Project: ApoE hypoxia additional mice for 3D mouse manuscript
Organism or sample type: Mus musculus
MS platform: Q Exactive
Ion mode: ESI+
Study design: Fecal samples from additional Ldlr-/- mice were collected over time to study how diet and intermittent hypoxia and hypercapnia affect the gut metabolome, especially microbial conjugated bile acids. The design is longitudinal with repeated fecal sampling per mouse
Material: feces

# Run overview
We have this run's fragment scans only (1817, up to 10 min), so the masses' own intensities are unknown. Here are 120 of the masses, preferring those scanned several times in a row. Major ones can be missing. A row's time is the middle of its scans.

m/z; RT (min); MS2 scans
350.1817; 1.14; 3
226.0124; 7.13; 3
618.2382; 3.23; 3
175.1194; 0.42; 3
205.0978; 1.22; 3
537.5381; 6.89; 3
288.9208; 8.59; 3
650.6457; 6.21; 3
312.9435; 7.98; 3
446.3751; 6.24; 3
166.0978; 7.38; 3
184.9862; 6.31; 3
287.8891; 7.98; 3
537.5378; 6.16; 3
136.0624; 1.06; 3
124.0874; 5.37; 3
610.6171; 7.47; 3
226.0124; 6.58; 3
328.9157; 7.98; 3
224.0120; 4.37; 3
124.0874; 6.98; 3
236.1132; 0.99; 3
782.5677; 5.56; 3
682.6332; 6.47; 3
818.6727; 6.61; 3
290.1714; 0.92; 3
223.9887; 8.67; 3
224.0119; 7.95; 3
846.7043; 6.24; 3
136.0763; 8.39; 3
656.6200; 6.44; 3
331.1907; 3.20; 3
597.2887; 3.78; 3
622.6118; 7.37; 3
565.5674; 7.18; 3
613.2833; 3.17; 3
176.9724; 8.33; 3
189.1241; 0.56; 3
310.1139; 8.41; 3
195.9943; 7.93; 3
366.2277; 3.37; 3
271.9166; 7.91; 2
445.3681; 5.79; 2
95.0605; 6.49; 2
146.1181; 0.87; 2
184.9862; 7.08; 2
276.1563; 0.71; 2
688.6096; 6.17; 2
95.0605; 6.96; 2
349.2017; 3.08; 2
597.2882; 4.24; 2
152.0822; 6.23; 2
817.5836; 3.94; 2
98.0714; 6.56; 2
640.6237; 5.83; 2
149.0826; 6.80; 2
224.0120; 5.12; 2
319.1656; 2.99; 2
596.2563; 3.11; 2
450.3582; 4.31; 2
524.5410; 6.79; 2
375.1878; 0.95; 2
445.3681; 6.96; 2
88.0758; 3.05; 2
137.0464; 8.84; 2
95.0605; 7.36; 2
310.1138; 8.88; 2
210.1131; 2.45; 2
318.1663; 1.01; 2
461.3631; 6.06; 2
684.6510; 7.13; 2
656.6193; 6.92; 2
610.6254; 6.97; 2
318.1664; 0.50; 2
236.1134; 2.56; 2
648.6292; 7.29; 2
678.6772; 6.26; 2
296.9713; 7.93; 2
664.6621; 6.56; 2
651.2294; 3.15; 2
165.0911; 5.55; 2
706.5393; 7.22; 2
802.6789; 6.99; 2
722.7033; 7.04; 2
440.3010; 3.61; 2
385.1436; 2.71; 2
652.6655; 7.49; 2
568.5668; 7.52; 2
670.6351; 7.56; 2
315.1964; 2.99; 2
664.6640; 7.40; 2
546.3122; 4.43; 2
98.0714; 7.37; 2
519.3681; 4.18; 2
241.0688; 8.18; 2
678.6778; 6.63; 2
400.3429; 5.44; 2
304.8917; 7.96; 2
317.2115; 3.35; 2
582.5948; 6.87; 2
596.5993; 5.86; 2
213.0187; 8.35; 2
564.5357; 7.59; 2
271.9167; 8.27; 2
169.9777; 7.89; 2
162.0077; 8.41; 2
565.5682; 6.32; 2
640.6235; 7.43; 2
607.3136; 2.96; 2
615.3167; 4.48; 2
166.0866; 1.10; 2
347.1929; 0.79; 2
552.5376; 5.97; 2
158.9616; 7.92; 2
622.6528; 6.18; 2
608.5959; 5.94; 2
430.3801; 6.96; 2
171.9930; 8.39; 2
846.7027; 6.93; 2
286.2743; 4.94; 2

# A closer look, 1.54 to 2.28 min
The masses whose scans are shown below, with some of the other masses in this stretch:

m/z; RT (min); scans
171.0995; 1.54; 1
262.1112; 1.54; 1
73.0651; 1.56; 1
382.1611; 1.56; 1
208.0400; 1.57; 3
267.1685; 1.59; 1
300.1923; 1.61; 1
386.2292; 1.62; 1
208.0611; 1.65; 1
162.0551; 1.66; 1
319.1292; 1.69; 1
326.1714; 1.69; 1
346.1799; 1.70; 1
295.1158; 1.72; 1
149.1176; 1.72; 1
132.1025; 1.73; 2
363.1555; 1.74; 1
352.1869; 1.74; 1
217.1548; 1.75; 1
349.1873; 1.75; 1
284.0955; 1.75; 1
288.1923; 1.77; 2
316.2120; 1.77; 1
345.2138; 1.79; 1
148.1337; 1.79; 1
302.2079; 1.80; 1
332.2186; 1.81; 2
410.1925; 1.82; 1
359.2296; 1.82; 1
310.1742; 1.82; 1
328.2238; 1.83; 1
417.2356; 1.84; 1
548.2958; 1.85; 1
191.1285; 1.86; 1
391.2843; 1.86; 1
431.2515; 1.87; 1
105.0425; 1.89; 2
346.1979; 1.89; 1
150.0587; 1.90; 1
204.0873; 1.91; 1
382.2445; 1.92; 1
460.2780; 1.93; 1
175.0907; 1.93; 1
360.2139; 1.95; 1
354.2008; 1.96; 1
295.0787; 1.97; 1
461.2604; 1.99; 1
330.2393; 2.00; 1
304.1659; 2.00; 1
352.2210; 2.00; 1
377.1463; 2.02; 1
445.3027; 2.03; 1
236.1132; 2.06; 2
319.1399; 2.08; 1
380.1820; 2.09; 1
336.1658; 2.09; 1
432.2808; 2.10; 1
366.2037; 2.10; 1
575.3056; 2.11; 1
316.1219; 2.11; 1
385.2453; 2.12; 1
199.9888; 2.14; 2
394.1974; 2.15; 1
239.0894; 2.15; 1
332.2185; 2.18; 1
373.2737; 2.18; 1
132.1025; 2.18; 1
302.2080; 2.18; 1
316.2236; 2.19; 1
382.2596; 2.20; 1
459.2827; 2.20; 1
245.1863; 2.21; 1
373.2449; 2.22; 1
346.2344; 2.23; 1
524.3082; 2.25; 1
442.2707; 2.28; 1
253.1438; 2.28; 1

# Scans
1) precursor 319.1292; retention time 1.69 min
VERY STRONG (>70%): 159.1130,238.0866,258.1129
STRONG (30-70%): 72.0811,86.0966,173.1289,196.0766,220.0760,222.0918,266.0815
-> Ion formula C16H19N2O5+; adduct and structure open. A better scan would help confirm this.
Peak assignments: 72.0811 C4H10N+; 86.0966 C5H12N+; 196.0766 C13H10NO+; 220.0760 C15H10NO+; 222.0918 C15H12NO+; 238.0866 C15H12NO2+; 258.1129 C15H16NO3+; 266.0815 C16H12NO3+

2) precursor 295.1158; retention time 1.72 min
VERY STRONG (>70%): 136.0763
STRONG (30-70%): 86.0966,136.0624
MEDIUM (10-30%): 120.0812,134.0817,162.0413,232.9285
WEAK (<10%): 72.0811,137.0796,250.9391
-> Low-mass fragments fit 162.0413 C6H4N5O+, 136.0763 C8H10NO+, 136.0624 C5H6N5+, 134.0817 C5H12NO3+, 120.0812 C8H10N+, 86.0966 C5H12N+, 72.0811 C4H10N+. Commonly read as 136.0763 (tyrosine immonium), 136.0624 (protonated adenine), 86.0966 (leucine or isoleucine immonium), though other structures fit. Ranked ion formulas (unconfirmed): C11H15N6O4+, score 0.13.

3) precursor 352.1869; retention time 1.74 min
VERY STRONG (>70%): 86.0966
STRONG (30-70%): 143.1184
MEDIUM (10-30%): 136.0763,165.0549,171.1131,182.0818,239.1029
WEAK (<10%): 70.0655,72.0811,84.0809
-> Likely formula C17H25N3O5 ([M+H]+, ion C17H26N3O5+).
Peak assignments: 70.0655 C4H8N+; 72.0811 C4H10N+; 84.0809 C5H10N+; 86.0966 C5H12N+; 136.0763 C8H10NO+; 143.1184 C7H15N2O+; 165.0549 C9H9O3+; 171.1131 C8H15N2O2+; 182.0818 C9H12NO3+; 239.1029 C11H15N2O4+
Candidates for C17H25N3O5 [M+H]+, with the chance of each: Gly-Leu-Tyr, CC(C)CC(NC(=O)CN)C(=O)NC(Cc1ccc(O)cc1)C(=O)O 0.07; Gly-Ile-Tyr, CCC(C)C(NC(=O)CN)C(=O)NC(Cc1ccc(O)cc1)C(=O)O 0.06; Ile-Gly-Tyr, CCC(C)C(N)C(=O)NCC(=O)NC(Cc1ccc(O)cc1)C(=O)O 0.06; Leu-Gly-Tyr, CC(C)CC(N)C(=O)NCC(=O)NC(Cc1ccc(O)cc1)C(=O)O 0.05; not listed 0.76

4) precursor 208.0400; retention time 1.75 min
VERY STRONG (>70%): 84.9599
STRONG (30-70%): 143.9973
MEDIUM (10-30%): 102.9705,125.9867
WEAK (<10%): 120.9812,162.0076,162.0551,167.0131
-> Probably not a sample metabolite as such: calcium adduct ion, CaC7H10N3O2+.

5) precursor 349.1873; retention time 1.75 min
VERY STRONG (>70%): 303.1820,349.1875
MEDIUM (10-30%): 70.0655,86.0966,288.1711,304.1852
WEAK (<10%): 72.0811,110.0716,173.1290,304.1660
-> Losses from the precursor: CH2O2 to 303.1820. Ranked ion formulas (unconfirmed): C17H25N4O4+, score 0.89. If right, neutral C17H24N4O4, [M+H]+. Under C17H25N4O4+: assigned product ions: 304.1660 C16H22N3O3+, 303.1820 C16H23N4O2+, 288.1711 C16H22N3O2+, 173.1290 C8H17N2O2+, 110.0716 C5H8N3+, 86.0966 C5H12N+, 72.0811 C4H10N+, 70.0655 C4H8N+.

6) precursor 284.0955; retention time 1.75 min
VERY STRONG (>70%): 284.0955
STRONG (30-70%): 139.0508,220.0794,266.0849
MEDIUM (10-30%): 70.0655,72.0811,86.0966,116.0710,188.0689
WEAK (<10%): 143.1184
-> Tentative composition C13H18NO4S+.
Peak assignments: 70.0655 C4H8N+; 72.0811 C4H10N+; 86.0966 C5H12N+; 116.0710 C5H10NO2+; 220.0794 C12H14NOS+; 266.0849 C13H16NO3S+; 284.0955 precursor

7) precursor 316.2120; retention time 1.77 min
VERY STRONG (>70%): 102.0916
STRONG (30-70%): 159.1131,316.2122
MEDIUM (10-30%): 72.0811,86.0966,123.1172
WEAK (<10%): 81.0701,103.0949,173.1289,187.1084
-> Likely formula C16H29NO5 ([M+H]+, ion C16H30NO5+). A better scan would help confirm this.
Peak assignments: 72.0811 C4H10N+; 81.0701 C6H9+; 86.0966 C5H12N+; 102.0916 C5H12NO+; 123.1172 C9H15+; 316.2122 precursor
Candidates for C16H29NO5 [M+H]+, with the chance of each: COC(=O)CCC(=O)OCCN1C(C)(C)CC(O)CC1(C)C 0.09; CC1(C)CC(OC(=O)CCCC(=O)O)CC(C)(C)N1CCO (in silico) 0.03; not listed 0.88

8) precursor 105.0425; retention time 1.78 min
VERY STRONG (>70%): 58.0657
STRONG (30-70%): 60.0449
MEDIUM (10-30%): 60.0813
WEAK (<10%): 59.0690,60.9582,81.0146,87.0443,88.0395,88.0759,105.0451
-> Ion formula C4H6N2Na+; adduct and structure open. This ion alone may not settle the call. Some main peaks are unassigned, so the spectrum may be mixed.

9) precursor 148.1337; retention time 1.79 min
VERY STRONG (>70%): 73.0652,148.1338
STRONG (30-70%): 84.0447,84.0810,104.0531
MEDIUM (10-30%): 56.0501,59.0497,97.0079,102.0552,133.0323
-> Tentative composition C7H18NO2+. The call may need more than this one scan.

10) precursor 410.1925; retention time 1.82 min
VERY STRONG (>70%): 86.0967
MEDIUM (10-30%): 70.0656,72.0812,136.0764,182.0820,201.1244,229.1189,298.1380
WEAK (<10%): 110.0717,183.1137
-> Tentatively Ile-Asp-Tyr, CCC(C)C(N)C(=O)NC(CC(=O)O)C(=O)NC(Cc1ccc(O)cc1)C(=O)O or a related isomer (C19H27N3O7, [M+H]+).
Peak assignments: 70.0656 C4H8N+; 72.0812 C4H10N+; 86.0967 C5H12N+; 110.0717 C5H8N3+; 136.0764 C8H10NO+; 182.0820 C9H12NO3+; 183.1137 C9H15N2O2+; 201.1244 C9H17N2O3+; 229.1189 C10H17N2O4+
Candidates for C19H27N3O7 [M+H]+, with the chance of each: Ile-Asp-Tyr, CCC(C)C(N)C(=O)NC(CC(=O)O)C(=O)NC(Cc1ccc(O)cc1)C(=O)O 0.37; Leu-Asp-Tyr, CC(C)CC(N)C(=O)NC(CC(=O)O)C(=O)NC(Cc1ccc(O)cc1)C(=O)O 0.08; not listed 0.55

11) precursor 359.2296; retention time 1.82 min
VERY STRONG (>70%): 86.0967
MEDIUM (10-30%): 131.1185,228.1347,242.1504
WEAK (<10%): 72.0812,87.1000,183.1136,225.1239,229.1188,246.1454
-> Tentatively Ile-Gln-Val, CCC(C)C(N)C(=O)NC(CCC(N)=O)C(=O)NC(C(=O)O)C(C)C or a related isomer (C16H30N4O5, [M+H]+). Likely class: Carboxylic acids and derivatives.
Peak assignments: 72.0812 C4H10N+; 86.0967 C5H12N+; 131.1185 C6H15N2O+; 183.1136 C9H15N2O2+; 225.1239 C11H17N2O3+; 228.1347 C10H18N3O3+; 229.1188 C10H17N2O4+; 242.1504 C11H20N3O3+; 246.1454 C10H20N3O4+
Candidates for C16H30N4O5 [M+H]+, with the chance of each: Ile-Gln-Val, CCC(C)C(N)C(=O)NC(CCC(N)=O)C(=O)NC(C(=O)O)C(C)C 0.38; Leu-Gln-Val, CC(C)CC(N)C(=O)NC(CCC(N)=O)C(=O)NC(C(=O)O)C(C)C 0.11; not listed 0.51

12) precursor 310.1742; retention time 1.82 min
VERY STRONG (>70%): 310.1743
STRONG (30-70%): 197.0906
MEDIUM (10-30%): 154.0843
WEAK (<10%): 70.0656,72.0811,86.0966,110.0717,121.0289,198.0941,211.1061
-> Likely formula C13H25N3O4 ([M+Na]+, ion C13H25N3NaO4+).
Peak assignments: 70.0656 C4H8N+; 72.0811 C4H10N+; 86.0966 C5H12N+; 110.0717 C5H8N3+; 121.0289 C7H5O2+; 154.0843 C6H13NNaO2+; 197.0906 C7H14N2NaO3+; 211.1061 C8H16N2NaO3+; 310.1743 precursor
Candidates for C13H25N3O4 [M+Na]+, with the chance of each: Ile-Gly-Val, CCC(C)C(N)C(=O)NCC(=O)NC(C(=O)O)C(C)C 0.12; not listed 0.88

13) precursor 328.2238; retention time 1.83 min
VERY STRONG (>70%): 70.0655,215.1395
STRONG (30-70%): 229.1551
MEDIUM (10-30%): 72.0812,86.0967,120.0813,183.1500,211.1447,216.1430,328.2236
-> Likely formula C16H29N3O4 ([M+H]+, ion C16H30N3O4+).
Peak assignments: 70.0655 C4H8N+; 72.0812 C4H10N+; 86.0967 C5H12N+; 120.0813 C8H10N+; 183.1500 C10H19N2O+; 211.1447 C11H19N2O2+; 215.1395 C10H19N2O3+; 229.1551 C11H21N2O3+; 328.2236 precursor
Candidates for C16H29N3O4 [M+H]+, with the chance of each: Ile-Pro-Val, CCC(C)C(N)C(=O)N1CCCC1C(=O)NC(C(=O)O)C(C)C 0.28; Leu-Pro-Val, CC(C)CC(N)C(=O)N1CCCC1C(=O)NC(C(=O)O)C(C)C 0.10; CCC(C)C(NC(=O)C1CCCN1C(=O)C(N)C(C)C)C(=O)O 0.03; not listed 0.59

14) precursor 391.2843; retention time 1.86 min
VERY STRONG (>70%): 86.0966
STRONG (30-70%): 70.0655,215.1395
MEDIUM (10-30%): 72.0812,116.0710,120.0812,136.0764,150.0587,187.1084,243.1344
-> Low-mass fragments fit 136.0764 C8H10NO+, 120.0812 C8H10N+, 116.0710 C5H10NO2+, 86.0966 C5H12N+, 72.0812 C4H10N+, 70.0655 C4H8N+. Commonly read as 86.0966 (leucine or isoleucine immonium), 70.0655 (proline immonium), though other structures fit.

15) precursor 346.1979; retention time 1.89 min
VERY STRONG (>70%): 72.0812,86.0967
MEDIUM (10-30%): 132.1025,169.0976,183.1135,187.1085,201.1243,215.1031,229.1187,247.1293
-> Likely formula C15H27N3O6 ([M+H]+, ion C15H28N3O6+). Likely class: Polypeptides.
Peak assignments: 72.0812 C4H10N+; 86.0967 C5H12N+; 132.1025 C6H14NO2+; 169.0976 C8H13N2O2+; 183.1135 C9H15N2O2+; 187.1085 C8H15N2O3+; 201.1243 C9H17N2O3+; 215.1031 C9H15N2O4+; 229.1187 C10H17N2O4+; 247.1293 C10H19N2O5+
Candidates for C15H27N3O6 [M+H]+, with the chance of each: Val-Asp-Ile, CCC(C)C(NC(=O)C(CC(=O)O)NC(=O)C(N)C(C)C)C(=O)O 0.09; Val-Asp-Leu, CC(C)CC(NC(=O)C(CC(=O)O)NC(=O)C(N)C(C)C)C(=O)O 0.07; not listed 0.84

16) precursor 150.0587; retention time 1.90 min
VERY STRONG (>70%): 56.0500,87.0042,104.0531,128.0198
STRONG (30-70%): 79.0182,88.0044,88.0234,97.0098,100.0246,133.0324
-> Ion formula C5H12NO2S+; adduct and structure open. Some main peaks are unassigned, so the spectrum may be mixed.

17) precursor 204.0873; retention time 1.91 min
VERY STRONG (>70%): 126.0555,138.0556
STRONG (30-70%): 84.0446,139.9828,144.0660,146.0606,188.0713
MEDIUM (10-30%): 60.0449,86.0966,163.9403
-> Ion formula C8H14NO5+; adduct and structure open. Likely class: Organooxygen compounds.
Peak assignments: 60.0449 C2H6NO+; 84.0446 C4H6NO+; 86.0966 C5H12N+; 126.0555 C6H8NO2+; 138.0556 C7H8NO2+; 144.0660 C6H10NO3+

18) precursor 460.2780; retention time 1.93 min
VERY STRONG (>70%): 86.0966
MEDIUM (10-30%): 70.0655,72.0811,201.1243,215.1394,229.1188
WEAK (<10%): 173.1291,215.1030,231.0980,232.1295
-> Likely formula C20H37N5O7 ([M+H]+, ion C20H38N5O7+).
Peak assignments: 70.0655 C4H8N+; 72.0811 C4H10N+; 86.0966 C5H12N+; 173.1291 C8H17N2O2+; 201.1243 C9H17N2O3+; 215.1030 C9H15N2O4+; 215.1394 C10H19N2O3+; 229.1188 C10H17N2O4+; 231.0980 C9H15N2O5+; 232.1295 C9H18N3O4+

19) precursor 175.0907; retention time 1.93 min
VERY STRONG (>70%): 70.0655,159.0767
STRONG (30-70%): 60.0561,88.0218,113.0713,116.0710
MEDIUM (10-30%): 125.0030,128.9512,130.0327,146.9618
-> Losses from the precursor: C2H7N to 130.0327. Low-mass fragments fit 113.0713 C5H9N2O+, 70.0655 C4H8N+. Commonly read as 70.0655 (proline immonium), though other structures fit.

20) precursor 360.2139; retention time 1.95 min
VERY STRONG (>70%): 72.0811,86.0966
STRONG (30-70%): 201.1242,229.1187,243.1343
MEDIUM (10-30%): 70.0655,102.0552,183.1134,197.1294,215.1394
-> Likely formula C16H29N3O6 ([M+H]+, ion C16H30N3O6+).
Peak assignments: 70.0655 C4H8N+; 72.0811 C4H10N+; 86.0966 C5H12N+; 102.0552 C4H8NO2+; 183.1134 C9H15N2O2+; 197.1294 C10H17N2O2+; 201.1242 C9H17N2O3+; 215.1394 C10H19N2O3+; 229.1187 C10H17N2O4+; 243.1343 C11H19N2O4+
Candidates for C16H29N3O6 [M+H]+, with the chance of each: Val-Glu-Ile, CCC(C)C(NC(=O)C(CCC(=O)O)NC(=O)C(N)C(C)C)C(=O)O 0.07; Glu-Val-Ile, CCC(C)C(NC(=O)C(NC(=O)C(N)CCC(=O)O)C(C)C)C(=O)O 0.03; not listed 0.90

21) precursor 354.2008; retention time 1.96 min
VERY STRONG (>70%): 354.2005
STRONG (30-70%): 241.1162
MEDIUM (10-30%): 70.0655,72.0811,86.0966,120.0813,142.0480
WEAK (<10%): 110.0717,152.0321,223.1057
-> Likely formula C15H29N3O5 ([M+Na]+, ion C15H29N3NaO5+). Likely class: Polypeptides.
Peak assignments: 70.0655 C4H8N+; 72.0811 C4H10N+; 86.0966 C5H12N+; 110.0717 C5H8N3+; 120.0813 C8H10N+; 142.0480 C4H9NNaO3+; 152.0321 C5H7NNaO3+; 223.1057 C9H16N2NaO3+; 241.1162 C9H18N2NaO4+; 354.2005 precursor
Candidates for C15H29N3O5 [M+Na]+, with the chance of each: Val-Thr-Ile, CCC(C)C(NC(=O)C(NC(=O)C(N)C(C)C)C(C)O)C(=O)O 0.11; Val-Thr-Leu, CC(C)CC(NC(=O)C(NC(=O)C(N)C(C)C)C(C)O)C(=O)O 0.03; not listed 0.86

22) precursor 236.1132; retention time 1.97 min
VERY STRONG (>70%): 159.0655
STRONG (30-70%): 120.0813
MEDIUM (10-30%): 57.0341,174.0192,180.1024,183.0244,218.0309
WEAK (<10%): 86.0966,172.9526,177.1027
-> Ion formula C9H18NO6+; adduct and structure open.
Peak assignments: 57.0341 C3H5O+; 159.0655 C7H11O4+

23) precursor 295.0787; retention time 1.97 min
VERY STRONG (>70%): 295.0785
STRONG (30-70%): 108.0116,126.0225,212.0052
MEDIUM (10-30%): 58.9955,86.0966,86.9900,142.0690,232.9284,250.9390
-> Likely formula C10H18N2O4S2 ([M+H]+, ion C10H19N2O4S2+). A better scan would help confirm this.
Peak assignments: 58.9955 C2H3S+; 86.0966 C5H12N+; 86.9900 C3H3OS+; 108.0116 C2H6NO2S+; 126.0225 C2H8NO3S+; 142.0690 C7H12NS+; 212.0052 C5H10NO4S2+; 295.0785 precursor
Candidates for C10H18N2O4S2 [M+H]+, with the chance of each: CCC(C)C1=NC(C(=O)NCCS(=O)(=O)O)CS1 0.34; not listed 0.66

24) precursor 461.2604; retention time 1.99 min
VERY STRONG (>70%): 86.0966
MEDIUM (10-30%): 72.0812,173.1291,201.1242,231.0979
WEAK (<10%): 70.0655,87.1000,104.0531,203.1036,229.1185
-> Likely formula C20H36N4O8 ([M+H]+, ion C20H37N4O8+).
Peak assignments: 70.0655 C4H8N+; 72.0812 C4H10N+; 86.0966 C5H12N+; 173.1291 C8H17N2O2+; 201.1242 C9H17N2O3+; 203.1036 C8H15N2O4+; 229.1185 C10H17N2O4+; 231.0979 C9H15N2O5+

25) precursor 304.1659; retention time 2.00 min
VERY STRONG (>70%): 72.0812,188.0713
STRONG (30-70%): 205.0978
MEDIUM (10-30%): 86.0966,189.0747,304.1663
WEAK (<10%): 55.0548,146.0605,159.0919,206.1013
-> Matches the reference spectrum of Val-trp. Formula C16H21N3O3, ion [M+H]+, structure CC(C)C(N)C(=O)NC(Cc1c[nH]c2ccccc12)C(=O)O.
Peak assignments: 55.0548 C4H7+; 72.0812 C4H10N+ valine immonium; 86.0966 C5H12N+; 146.0605 C9H8NO+; 159.0919 C10H11N2+ tryptophan immonium; 188.0713 C11H10NO2+; 205.0978 C11H13N2O2+; 304.1663 precursor

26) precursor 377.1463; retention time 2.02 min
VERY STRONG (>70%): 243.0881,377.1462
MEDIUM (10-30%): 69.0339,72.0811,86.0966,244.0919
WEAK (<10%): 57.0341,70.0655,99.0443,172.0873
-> Formula C17H20N4O6, ion [M+H]+. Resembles Riboflavin (Cc1cc2nc3c(O)nc(=O)nc-3n(CC(O)C(O)C(O)CO)c2cc1C) but not peak for peak; possibly an isomer.
Peak assignments: 57.0341 C3H5O+; 69.0339 C4H5O+; 99.0443 C5H7O2+; 172.0873 C10H10N3+; 243.0881 C12H11N4O2+; 377.1462 precursor

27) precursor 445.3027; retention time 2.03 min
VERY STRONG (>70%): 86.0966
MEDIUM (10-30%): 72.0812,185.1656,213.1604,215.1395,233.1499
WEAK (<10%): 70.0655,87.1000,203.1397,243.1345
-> Likely formula C21H40N4O6 ([M+H]+, ion C21H41N4O6+).
Peak assignments: 70.0655 C4H8N+; 72.0812 C4H10N+; 86.0966 C5H12N+; 185.1656 C10H21N2O+; 203.1397 C9H19N2O3+; 213.1604 C11H21N2O2+; 215.1395 C10H19N2O3+; 233.1499 C10H21N2O4+; 243.1345 C11H19N2O4+

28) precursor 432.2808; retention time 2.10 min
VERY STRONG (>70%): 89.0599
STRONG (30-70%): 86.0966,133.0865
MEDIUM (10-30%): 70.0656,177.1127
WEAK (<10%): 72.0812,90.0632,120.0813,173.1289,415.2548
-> Ion formula C18H42NO10+; adduct and structure open. Likely class: Organooxygen compounds.
Peak assignments: 89.0599 C4H9O2+; 133.0865 C6H13O3+; 177.1127 C8H17O4+; 415.2548 C18H39O10+

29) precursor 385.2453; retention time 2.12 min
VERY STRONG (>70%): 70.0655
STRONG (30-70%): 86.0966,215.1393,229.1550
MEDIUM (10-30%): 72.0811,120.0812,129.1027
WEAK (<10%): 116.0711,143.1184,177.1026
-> Likely formula C18H32N4O5 ([M+H]+, ion C18H33N4O5+). Likely class: Polypeptides.
Peak assignments: 70.0655 C4H8N+; 72.0811 C4H10N+; 86.0966 C5H12N+; 116.0711 C5H10NO2+; 120.0812 C8H10N+; 129.1027 C6H13N2O+; 143.1184 C7H15N2O+; 177.1026 C10H13N2O+; 215.1393 C10H19N2O3+; 229.1550 C11H21N2O3+

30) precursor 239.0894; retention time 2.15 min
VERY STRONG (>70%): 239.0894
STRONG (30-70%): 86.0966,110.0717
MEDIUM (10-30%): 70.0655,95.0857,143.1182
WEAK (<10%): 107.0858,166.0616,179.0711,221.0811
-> Low-mass fragments fit 110.0717 C5H8N3+, 107.0858 C8H11+, 95.0857 C7H11+, 86.0966 C5H12N+, 70.0655 C4H8N+. Commonly read as 110.0717 (histidine immonium), 86.0966 (leucine or isoleucine immonium), 70.0655 (proline immonium), though other structures fit.

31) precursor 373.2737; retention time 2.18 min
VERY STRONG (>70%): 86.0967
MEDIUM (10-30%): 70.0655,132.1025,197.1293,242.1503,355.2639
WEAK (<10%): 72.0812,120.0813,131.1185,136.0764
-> Losses from the precursor: H2O to 355.2639. Low-mass fragments fit 136.0764 C8H10NO+, 132.1025 C6H14NO2+, 131.1185 C6H15N2O+, 120.0813 C8H10N+, 86.0967 C5H12N+, 72.0812 C4H10N+, 70.0655 C4H8N+. Commonly read as 86.0967 (leucine or isoleucine immonium), though other structures fit.

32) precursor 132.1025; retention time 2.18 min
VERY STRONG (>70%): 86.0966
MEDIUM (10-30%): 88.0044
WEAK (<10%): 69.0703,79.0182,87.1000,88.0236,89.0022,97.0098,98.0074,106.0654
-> Likely formula C6H13NO2 ([M+H]+, ion C6H14NO2+). Likely class: Carboxylic acids and derivatives.
Peak assignments: 69.0703 C5H9+; 86.0966 C5H12N+
Candidates for C6H13NO2 [M+H]+, with the chance of each: Leucine, CC(C)CC(N)C(=O)O 0.11; Isoleucine, CCC(C)C(N)C(=O)O 0.06; Norleucine, CCCCC(N)C(=O)O 0.04; not listed 0.79

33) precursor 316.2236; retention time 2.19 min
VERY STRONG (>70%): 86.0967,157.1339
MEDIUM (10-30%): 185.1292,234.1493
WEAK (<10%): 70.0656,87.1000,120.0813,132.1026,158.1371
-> Likely formula C15H29N3O4 ([M+H]+, ion C15H30N3O4+).
Peak assignments: 86.0967 C5H12N+; 120.0813 C8H10N+; 132.1026 C6H14NO2+; 157.1339 C8H17N2O+; 185.1292 C9H17N2O2+; 234.1493 C14H20NO2+
Candidates for C15H29N3O4 [M+H]+, with the chance of each: Ala-Ile-Ile, CCC(C)C(NC(=O)C(NC(=O)C(C)N)C(C)CC)C(=O)O 0.08; Ala-Ile-Leu, CCC(C)C(NC(=O)C(C)N)C(=O)NC(CC(C)C)C(=O)O 0.06; Ala-Leu-Ile, CCC(C)C(NC(=O)C(CC(C)C)NC(=O)C(C)N)C(=O)O 0.05; Ala-Leu-Leu, CC(C)CC(NC(=O)C(CC(C)C)NC(=O)C(C)N)C(=O)O 0.03; not listed 0.78

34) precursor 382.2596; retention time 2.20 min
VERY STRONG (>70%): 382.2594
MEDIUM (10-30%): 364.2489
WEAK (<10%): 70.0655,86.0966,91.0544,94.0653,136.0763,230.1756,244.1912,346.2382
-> Likely formula C21H35NO5 ([M+H]+, ion C21H36NO5+).
Peak assignments: 70.0655 C4H8N+; 86.0966 C5H12N+; 91.0544 C7H7+; 94.0653 C6H8N+; 136.0763 C8H10NO+; 230.1756 C12H24NO3+; 244.1912 C13H26NO3+; 346.2382 C21H32NO3+; 364.2489 C21H34NO4+; 382.2594 precursor

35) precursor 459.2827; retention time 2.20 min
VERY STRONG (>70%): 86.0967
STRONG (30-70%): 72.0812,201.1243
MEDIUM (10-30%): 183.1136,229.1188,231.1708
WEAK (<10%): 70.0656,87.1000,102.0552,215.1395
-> Likely formula C21H38N4O7 ([M+H]+, ion C21H39N4O7+). Likely class: Polypeptides.
Peak assignments: 70.0656 C4H8N+; 72.0812 C4H10N+; 86.0967 C5H12N+; 102.0552 C4H8NO2+; 183.1136 C9H15N2O2+; 201.1243 C9H17N2O3+; 215.1395 C10H19N2O3+; 229.1188 C10H17N2O4+; 231.1708 C11H23N2O3+
Candidates for C21H38N4O7 [M+H]+, with the chance of each: CC(C)CC(NC(=O)C(NC(=O)C(N)CCC(=O)O)C(C)C)C(=O)NC(C(=O)O)C(C)C (in silico) 0.16; not listed 0.84

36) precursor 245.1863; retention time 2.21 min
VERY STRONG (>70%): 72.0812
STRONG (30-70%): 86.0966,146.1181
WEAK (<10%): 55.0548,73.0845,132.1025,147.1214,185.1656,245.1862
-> Likely formula C12H24N2O3 ([M+H]+, ion C12H25N2O3+). Likely class: Carboxylic acids and derivatives.
Peak assignments: 55.0548 C4H7+; 72.0812 C4H10N+; 86.0966 C5H12N+; 146.1181 C7H16NO2+; 185.1656 C10H21N2O+; 245.1862 precursor

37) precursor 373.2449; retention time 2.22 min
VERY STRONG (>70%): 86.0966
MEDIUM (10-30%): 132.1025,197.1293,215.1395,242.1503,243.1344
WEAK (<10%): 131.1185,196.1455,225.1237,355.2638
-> Tentatively Gln-Leu-Ile, CCC(C)C(NC(=O)C(CC(C)C)NC(=O)C(N)CCC(N)=O)C(=O)O or a related isomer (C17H32N4O5, [M+H]+). Likely class: Carboxylic acids and derivatives.
Peak assignments: 86.0966 C5H12N+; 131.1185 C6H15N2O+; 132.1025 C6H14NO2+; 196.1455 C10H18N3O+; 197.1293 C10H17N2O2+; 215.1395 C10H19N2O3+; 225.1237 C11H17N2O3+; 242.1503 C11H20N3O3+; 243.1344 C11H19N2O4+

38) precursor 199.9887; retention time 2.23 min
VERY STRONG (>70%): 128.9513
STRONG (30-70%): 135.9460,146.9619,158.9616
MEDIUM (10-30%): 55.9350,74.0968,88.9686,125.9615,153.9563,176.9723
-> Likely inorganic or metal-containing ion.

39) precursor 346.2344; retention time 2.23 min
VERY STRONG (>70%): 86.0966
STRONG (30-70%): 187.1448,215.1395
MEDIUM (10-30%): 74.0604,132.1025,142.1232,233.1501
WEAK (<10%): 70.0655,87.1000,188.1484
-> Ion formula C16H32N3O5+; adduct and structure open. Likely class: Polypeptides.
Peak assignments: 70.0655 C4H8N+; 74.0604 C3H8NO+; 86.0966 C5H12N+; 132.1025 C6H14NO2+; 142.1232 C8H16NO+; 187.1448 C9H19N2O2+; 215.1395 C10H19N2O3+; 233.1501 C10H21N2O4+

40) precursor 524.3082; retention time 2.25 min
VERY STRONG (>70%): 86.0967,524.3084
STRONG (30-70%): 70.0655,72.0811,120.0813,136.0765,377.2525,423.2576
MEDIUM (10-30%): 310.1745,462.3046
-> Tentative composition C23H43N5NaO7+. This ion alone may not settle the call.
Peak assignments: 70.0655 C4H8N+; 72.0811 C4H10N+; 86.0967 C5H12N+; 120.0813 C8H10N+; 136.0765 C8H10NO+; 310.1745 C13H25N3NaO4+; 377.2525 C18H34N4NaO3+; 423.2576 C19H36N4NaO5+; 524.3084 precursor

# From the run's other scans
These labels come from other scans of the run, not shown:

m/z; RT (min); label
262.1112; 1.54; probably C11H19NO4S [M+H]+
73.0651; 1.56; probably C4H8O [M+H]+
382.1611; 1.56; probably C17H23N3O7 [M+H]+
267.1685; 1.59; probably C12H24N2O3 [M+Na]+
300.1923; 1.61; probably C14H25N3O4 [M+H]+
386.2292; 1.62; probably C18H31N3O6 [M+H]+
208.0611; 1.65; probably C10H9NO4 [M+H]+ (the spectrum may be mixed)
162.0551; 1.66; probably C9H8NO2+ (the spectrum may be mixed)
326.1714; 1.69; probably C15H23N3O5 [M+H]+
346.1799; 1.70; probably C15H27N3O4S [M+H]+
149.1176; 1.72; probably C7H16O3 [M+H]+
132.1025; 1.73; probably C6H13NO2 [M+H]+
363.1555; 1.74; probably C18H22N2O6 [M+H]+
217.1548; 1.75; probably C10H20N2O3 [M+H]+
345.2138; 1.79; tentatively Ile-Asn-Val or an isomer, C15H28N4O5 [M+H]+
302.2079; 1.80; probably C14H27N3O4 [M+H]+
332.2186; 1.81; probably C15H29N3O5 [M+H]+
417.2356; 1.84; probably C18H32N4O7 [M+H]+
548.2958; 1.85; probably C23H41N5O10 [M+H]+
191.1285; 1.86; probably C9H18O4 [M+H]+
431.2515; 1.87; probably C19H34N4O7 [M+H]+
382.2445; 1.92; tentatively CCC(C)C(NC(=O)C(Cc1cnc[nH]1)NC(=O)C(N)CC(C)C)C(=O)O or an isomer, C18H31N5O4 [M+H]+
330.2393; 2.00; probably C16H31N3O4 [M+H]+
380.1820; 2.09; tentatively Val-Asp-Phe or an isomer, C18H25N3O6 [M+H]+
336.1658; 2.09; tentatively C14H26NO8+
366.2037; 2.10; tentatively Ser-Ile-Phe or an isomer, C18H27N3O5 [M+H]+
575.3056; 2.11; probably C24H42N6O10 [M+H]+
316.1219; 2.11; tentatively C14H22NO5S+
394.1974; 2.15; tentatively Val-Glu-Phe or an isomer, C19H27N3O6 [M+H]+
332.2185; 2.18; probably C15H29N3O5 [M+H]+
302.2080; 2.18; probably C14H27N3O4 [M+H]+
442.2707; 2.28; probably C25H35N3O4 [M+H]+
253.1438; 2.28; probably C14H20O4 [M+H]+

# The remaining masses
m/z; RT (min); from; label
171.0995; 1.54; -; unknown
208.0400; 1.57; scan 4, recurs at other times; probably a calcium adduct ion (perhaps background, or a peak's tail)
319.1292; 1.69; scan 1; probably C16H19N2O5+
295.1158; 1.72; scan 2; unknown
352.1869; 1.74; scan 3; probably C17H25N3O5 [M+H]+
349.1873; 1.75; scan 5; unknown
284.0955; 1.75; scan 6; tentatively C13H18NO4S+
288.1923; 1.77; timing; probably [M+H]+ of the molecule that gives 310.1742 (C13H25N3O4)
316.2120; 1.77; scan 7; probably C16H29NO5 [M+H]+
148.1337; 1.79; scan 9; tentatively C7H18NO2+
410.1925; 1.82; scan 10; tentatively Ile-Asp-Tyr or an isomer, C19H27N3O7 [M+H]+
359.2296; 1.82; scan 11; tentatively Ile-Gln-Val or an isomer, C16H30N4O5 [M+H]+
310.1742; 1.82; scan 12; probably C13H25N3O4 [M+Na]+
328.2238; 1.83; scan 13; probably C16H29N3O4 [M+H]+
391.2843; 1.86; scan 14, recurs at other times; unknown (perhaps background, or a peak's tail)
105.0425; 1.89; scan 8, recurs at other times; probably C4H6N2Na+ (the spectrum may be mixed) (perhaps background, or a peak's tail)
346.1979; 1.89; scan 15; probably C15H27N3O6 [M+H]+
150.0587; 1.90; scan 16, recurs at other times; probably C5H12NO2S+ (the spectrum may be mixed) (perhaps background, or a peak's tail)
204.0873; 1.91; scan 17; C8H14NO5+
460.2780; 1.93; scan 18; probably C20H37N5O7 [M+H]+
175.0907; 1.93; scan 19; unknown
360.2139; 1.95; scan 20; probably C16H29N3O6 [M+H]+
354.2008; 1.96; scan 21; probably C15H29N3O5 [M+Na]+
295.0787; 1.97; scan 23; probably C10H18N2O4S2 [M+H]+
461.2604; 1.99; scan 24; probably C20H36N4O8 [M+H]+
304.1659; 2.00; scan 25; putatively Val-trp, C16H21N3O3 [M+H]+
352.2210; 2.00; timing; probably [M+Na]+ of the molecule that gives 330.2393 (C16H31N3O4)
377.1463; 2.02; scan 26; tentatively Riboflavin or an isomer, C17H20N4O6 [M+H]+
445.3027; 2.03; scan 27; probably C21H40N4O6 [M+H]+
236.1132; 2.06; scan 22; C9H18NO6+
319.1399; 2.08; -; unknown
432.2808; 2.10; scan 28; C18H42NO10+
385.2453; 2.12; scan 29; probably C18H32N4O5 [M+H]+
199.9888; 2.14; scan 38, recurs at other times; probably an inorganic or metal-containing ion (perhaps background, or a peak's tail)
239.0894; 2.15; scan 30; unknown
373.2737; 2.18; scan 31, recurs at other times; unknown (perhaps background, or a peak's tail)
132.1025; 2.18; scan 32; probably C6H13NO2 [M+H]+
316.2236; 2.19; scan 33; probably C15H29N3O4 [M+H]+
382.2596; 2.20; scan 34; probably C21H35NO5 [M+H]+
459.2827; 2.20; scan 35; probably C21H38N4O7 [M+H]+
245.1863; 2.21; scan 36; probably C12H24N2O3 [M+H]+
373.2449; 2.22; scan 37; tentatively Gln-Leu-Ile or an isomer, C17H32N4O5 [M+H]+
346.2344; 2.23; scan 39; C16H32N3O5+
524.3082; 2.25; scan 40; tentatively C23H43N5NaO7+

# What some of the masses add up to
- At 1.82 min, 2 masses probably come from one molecule, C13H25N3O4: 310.1742 [M+Na]+ and 288.1923 [M+H]+.
- At 2.00 min, 2 masses probably come from one molecule, C16H31N3O4: 330.2393 [M+H]+ and 352.2210 [M+Na]+.